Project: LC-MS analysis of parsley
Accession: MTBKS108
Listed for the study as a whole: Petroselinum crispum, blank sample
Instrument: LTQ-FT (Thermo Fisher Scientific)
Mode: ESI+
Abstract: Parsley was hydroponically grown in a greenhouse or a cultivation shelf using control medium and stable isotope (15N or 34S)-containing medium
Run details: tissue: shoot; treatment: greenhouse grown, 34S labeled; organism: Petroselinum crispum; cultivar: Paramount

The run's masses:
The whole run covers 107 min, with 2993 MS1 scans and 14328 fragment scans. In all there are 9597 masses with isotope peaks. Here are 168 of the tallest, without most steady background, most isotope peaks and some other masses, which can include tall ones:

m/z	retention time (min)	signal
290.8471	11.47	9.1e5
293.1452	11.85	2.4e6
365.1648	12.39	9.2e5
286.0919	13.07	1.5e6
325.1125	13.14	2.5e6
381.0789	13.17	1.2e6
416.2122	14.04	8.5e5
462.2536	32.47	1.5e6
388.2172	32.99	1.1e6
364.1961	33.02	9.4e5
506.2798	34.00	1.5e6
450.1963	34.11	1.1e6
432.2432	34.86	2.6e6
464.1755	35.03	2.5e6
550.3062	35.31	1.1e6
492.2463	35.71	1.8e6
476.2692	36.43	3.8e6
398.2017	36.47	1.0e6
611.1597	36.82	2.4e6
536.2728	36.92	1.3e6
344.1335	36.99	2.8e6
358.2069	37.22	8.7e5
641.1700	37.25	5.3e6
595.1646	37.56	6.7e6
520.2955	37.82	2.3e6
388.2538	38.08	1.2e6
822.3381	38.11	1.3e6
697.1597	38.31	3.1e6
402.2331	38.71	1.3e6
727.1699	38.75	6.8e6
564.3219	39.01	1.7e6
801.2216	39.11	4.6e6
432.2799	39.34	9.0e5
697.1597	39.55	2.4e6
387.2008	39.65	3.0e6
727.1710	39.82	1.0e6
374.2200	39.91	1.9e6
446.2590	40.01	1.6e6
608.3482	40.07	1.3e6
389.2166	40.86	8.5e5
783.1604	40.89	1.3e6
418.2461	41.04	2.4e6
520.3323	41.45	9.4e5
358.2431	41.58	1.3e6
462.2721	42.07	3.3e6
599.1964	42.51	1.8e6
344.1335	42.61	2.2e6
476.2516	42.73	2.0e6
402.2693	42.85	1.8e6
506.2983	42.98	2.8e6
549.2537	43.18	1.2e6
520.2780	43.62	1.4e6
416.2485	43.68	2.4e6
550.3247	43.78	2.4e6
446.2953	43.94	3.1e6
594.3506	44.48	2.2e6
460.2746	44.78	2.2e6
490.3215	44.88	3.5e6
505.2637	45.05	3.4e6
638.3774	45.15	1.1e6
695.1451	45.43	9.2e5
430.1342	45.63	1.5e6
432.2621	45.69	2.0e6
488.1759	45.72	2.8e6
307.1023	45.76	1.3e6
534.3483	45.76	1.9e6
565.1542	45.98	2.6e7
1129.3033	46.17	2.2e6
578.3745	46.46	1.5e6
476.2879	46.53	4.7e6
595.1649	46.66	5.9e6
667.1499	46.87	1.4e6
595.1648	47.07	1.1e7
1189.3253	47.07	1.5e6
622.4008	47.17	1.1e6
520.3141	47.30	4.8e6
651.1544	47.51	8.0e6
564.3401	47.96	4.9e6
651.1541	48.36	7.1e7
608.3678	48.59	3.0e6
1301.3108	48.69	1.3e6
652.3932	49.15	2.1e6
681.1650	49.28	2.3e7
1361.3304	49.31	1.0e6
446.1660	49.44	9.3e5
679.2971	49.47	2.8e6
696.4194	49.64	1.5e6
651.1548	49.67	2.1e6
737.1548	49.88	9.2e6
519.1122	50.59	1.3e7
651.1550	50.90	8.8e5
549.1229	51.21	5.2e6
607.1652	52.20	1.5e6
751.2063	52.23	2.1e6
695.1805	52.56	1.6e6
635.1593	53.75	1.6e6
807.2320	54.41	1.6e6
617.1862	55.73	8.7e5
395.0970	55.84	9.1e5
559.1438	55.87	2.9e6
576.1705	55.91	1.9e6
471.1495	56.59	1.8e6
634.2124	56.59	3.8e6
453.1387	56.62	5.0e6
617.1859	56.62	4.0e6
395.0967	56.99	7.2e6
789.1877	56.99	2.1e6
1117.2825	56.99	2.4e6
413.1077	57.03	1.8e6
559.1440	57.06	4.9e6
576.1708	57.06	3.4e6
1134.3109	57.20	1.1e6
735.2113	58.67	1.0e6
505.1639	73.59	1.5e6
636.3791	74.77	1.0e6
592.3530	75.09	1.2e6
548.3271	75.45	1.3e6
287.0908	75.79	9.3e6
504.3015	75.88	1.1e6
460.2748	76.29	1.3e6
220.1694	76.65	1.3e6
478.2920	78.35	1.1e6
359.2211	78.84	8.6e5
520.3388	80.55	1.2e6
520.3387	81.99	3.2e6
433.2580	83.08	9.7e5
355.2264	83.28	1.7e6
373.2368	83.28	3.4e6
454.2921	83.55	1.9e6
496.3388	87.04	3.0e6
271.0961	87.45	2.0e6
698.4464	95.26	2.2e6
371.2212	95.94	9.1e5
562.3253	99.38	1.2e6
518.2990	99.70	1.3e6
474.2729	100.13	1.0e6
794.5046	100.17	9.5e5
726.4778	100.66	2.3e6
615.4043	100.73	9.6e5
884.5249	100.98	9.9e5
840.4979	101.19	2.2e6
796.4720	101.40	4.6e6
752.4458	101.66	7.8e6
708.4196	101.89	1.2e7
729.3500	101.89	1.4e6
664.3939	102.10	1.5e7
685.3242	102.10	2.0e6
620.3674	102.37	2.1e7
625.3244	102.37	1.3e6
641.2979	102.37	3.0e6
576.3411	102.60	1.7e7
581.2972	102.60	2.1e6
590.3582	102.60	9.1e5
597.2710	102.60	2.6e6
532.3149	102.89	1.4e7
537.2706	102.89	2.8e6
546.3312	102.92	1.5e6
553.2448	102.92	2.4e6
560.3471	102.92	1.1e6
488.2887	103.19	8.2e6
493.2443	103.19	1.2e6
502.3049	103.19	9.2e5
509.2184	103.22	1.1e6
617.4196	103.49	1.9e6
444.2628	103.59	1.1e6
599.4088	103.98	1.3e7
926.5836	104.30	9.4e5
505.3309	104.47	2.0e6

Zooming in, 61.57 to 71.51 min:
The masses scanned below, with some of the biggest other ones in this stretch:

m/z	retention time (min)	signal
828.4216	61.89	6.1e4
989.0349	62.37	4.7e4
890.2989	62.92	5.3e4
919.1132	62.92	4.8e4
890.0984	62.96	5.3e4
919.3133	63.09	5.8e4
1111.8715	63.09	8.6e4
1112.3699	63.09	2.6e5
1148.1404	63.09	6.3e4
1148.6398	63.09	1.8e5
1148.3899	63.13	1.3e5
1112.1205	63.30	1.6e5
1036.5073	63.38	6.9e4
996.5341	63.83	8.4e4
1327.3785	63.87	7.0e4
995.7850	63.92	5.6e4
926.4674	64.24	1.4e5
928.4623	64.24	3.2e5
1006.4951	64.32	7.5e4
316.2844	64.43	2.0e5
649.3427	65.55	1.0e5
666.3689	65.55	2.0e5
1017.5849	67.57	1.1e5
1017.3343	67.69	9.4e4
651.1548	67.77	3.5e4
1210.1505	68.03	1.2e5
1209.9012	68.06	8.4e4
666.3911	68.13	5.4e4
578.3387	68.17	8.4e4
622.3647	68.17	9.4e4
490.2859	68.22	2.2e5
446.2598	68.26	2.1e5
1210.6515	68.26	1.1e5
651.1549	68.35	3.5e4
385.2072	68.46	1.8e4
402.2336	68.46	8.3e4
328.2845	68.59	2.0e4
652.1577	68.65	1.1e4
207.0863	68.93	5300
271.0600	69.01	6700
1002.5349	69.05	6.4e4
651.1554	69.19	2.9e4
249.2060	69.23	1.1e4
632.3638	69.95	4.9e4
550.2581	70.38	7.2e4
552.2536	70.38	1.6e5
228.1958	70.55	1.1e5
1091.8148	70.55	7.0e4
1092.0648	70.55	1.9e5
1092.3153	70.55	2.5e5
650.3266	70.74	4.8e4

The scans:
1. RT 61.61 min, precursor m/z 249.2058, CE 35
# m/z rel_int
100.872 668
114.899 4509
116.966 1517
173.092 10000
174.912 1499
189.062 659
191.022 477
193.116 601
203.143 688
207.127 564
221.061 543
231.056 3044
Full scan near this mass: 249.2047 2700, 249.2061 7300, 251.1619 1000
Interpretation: The ion is C13H29O4+. This scan alone may not settle the call. Much of the strong signal is not assigned to this ion.

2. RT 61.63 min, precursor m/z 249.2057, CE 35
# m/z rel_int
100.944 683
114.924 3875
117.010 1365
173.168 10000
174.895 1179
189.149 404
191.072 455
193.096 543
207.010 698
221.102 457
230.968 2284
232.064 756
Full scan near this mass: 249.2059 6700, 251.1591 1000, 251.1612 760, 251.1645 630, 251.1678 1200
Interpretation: The ion is C13H29O4+. This scan alone may not settle the call. Much of the strong signal is not assigned to this ion.

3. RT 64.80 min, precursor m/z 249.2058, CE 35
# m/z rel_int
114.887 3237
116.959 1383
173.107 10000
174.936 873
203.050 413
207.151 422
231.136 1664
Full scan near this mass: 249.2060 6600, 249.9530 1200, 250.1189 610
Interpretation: The ion is C13H29O4+. This scan alone may not settle the call. Much of the strong signal is not assigned to this ion.

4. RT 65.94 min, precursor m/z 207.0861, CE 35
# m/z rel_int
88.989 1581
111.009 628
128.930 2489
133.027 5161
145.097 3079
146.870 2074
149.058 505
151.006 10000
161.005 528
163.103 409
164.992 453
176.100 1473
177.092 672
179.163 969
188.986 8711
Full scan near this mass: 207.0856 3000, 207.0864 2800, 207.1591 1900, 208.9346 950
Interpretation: The ion is C8H15O6+. This scan alone may not settle the call. Much of the strong signal is not assigned to this ion. The spectrum may be mixed.

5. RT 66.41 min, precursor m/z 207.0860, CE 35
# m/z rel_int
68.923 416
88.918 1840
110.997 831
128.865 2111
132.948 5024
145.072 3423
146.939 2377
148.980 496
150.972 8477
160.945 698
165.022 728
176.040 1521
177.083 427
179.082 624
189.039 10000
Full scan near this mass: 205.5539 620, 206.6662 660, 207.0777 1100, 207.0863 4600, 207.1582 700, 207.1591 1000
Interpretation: The ion is C8H15O6+. This scan alone may not settle the call. Much of the strong signal is not assigned to this ion.

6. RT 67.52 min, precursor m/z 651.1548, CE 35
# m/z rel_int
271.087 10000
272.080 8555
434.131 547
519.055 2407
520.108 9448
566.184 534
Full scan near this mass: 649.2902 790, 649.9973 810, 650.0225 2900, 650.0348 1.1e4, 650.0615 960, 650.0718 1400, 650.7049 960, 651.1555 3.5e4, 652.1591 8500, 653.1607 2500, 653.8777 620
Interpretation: The ion is C29H31O17+. This scan alone may not settle the call. Much of the strong signal is not assigned to this ion.

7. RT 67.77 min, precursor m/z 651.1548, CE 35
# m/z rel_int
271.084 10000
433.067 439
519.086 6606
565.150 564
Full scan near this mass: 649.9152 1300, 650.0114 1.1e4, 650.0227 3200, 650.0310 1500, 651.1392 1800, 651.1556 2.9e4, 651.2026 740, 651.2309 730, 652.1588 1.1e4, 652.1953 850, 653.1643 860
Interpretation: The ion is C29H31O17+. This scan alone may not settle the call.

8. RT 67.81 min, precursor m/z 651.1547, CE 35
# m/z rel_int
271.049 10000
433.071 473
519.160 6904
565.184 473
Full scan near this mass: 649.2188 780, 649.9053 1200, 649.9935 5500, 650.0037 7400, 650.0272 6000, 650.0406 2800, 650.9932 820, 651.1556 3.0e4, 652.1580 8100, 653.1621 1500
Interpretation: The ion is C29H31O17+. This scan alone may not settle the call. Much of the strong signal is not assigned to this ion.

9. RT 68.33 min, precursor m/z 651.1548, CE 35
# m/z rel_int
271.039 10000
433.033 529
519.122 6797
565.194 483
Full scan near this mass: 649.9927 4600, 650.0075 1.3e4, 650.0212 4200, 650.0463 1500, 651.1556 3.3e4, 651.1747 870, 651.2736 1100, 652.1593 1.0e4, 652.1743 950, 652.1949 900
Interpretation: The ion is C29H31O17+. This scan alone may not settle the call.

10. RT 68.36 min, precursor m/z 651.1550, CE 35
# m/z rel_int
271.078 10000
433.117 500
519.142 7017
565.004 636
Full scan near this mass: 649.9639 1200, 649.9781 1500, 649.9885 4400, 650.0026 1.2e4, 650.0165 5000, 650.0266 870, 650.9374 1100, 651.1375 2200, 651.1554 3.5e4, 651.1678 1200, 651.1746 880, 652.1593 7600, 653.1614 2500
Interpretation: The ion is C29H31O17+. This scan alone may not settle the call.

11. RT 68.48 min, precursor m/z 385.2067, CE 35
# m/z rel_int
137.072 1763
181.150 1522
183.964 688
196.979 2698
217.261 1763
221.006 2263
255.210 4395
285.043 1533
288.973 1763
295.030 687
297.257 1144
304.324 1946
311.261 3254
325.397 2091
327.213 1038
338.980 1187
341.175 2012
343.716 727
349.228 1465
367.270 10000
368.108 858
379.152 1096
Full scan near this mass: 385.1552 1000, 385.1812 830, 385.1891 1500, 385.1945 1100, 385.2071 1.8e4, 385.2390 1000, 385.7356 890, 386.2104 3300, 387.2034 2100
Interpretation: Not annotated.

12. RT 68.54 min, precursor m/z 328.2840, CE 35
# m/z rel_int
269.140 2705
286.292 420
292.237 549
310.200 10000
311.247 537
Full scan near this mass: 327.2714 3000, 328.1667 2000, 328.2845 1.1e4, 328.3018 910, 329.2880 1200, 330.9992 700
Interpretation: Best ion formula, uncertain: C19H38NO3+. This scan alone may not settle the call. Much of the strong signal is not assigned to this ion.

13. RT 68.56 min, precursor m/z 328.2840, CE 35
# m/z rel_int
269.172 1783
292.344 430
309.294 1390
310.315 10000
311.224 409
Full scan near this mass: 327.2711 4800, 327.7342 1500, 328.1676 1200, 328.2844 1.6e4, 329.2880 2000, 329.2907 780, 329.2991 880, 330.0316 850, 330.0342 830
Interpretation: Best ion formula, uncertain: C19H38NO3+. This scan alone may not settle the call. Much of the strong signal is not assigned to this ion.

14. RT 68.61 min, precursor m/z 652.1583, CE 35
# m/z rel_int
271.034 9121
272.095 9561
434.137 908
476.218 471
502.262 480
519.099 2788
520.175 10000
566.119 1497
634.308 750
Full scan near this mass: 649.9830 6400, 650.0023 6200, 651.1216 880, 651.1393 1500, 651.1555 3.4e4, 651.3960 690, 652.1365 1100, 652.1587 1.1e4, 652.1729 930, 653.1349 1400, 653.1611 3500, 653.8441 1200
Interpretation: The ion is C29H31O17+. The selected precursor is its M+1 isotope peak.

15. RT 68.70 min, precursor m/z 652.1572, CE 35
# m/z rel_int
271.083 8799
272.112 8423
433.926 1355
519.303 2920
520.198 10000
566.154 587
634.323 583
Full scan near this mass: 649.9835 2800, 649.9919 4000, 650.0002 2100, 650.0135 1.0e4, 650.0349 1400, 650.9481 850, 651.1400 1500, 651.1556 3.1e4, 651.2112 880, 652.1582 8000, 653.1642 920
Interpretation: Best ion formula, uncertain: C29H31O17+. The selected precursor is its M+1 isotope peak.

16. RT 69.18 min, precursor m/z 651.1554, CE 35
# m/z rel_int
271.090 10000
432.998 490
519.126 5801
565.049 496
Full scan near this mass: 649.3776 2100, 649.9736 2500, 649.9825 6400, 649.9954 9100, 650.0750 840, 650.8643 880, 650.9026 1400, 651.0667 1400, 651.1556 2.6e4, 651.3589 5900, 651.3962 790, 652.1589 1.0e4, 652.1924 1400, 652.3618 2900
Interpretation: The ion is C29H31O17+. This scan alone may not settle the call. Much of the strong signal is not assigned to this ion.

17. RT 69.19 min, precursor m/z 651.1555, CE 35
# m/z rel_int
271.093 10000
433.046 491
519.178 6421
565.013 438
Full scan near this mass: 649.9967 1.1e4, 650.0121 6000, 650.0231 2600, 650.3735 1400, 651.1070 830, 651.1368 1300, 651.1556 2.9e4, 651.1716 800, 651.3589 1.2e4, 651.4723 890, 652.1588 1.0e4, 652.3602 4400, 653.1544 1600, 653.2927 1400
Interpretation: The ion is C29H31O17+. This scan alone may not settle the call. Much of the strong signal is not assigned to this ion.

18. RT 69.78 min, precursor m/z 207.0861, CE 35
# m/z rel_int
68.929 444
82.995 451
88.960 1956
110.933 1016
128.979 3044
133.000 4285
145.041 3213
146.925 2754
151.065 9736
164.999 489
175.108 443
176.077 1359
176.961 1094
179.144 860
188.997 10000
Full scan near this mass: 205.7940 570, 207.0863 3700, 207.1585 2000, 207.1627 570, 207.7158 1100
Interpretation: The ion is C8H15O6+. This scan alone may not settle the call. Much of the strong signal is not assigned to this ion.

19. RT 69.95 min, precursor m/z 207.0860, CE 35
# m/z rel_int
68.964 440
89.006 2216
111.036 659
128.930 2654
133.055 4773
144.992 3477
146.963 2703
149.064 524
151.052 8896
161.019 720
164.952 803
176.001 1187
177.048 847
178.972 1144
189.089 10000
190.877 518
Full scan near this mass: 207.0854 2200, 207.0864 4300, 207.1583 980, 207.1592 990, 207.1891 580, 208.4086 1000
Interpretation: The ion is C8H15O6+. This scan alone may not settle the call. Much of the strong signal is not assigned to this ion. The spectrum may be mixed.

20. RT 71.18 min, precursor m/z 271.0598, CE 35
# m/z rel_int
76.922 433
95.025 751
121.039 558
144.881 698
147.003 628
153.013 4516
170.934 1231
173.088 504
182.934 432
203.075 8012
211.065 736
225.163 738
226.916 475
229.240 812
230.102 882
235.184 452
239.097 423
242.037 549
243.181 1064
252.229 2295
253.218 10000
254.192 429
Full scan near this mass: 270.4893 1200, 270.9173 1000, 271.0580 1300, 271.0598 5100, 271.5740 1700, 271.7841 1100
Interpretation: Best ion formula, uncertain: C15H11O5+. This scan alone may not settle the call. Much of the strong signal is not assigned to this ion. The spectrum may be mixed.

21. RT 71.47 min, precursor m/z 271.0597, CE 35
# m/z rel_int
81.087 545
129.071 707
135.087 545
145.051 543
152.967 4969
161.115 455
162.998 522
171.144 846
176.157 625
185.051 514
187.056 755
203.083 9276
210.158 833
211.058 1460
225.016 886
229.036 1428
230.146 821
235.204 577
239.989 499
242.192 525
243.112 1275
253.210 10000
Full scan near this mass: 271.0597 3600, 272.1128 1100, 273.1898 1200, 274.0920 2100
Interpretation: The ion is C15H11O5+. Possibly formed in the source. Much of the strong signal is not assigned to this ion.

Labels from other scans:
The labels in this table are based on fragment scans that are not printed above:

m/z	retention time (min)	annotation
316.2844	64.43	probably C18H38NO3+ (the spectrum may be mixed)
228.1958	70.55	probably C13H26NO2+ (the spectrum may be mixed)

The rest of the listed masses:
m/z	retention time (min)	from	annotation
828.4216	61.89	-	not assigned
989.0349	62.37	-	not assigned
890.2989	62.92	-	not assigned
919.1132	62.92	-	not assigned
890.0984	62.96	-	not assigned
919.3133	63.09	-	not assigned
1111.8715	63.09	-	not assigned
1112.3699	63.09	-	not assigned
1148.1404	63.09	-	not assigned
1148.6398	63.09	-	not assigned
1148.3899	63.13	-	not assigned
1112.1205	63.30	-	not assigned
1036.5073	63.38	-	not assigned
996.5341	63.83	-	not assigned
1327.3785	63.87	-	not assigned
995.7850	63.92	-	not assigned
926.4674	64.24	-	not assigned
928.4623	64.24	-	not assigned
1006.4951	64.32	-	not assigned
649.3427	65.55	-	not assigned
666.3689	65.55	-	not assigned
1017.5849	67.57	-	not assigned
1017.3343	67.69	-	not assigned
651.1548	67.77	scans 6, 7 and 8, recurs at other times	probably C29H31O17+ (the spectrum may be mixed) (perhaps background, or a peak's tail)
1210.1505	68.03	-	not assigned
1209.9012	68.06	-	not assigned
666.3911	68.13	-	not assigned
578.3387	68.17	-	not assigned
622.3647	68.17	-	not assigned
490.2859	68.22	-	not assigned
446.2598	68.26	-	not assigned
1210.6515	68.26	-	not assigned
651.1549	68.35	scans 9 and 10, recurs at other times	probably C29H31O17+ (perhaps background, or a peak's tail)
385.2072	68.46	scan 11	not assigned
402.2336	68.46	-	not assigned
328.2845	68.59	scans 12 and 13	tentatively C19H38NO3+ (the spectrum may be mixed)
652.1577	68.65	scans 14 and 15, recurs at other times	perhaps an isotope peak of C29H31O17+ (perhaps background, or a peak's tail)
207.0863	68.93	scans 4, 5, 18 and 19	probably C8H15O6+ (the spectrum may be mixed)
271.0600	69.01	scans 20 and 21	tentatively C15H11O5+ (the spectrum may be mixed)
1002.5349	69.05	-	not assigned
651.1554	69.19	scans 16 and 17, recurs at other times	probably C29H31O17+ (the spectrum may be mixed) (perhaps background, or a peak's tail)
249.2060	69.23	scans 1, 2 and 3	probably C13H29O4+ (the spectrum may be mixed)
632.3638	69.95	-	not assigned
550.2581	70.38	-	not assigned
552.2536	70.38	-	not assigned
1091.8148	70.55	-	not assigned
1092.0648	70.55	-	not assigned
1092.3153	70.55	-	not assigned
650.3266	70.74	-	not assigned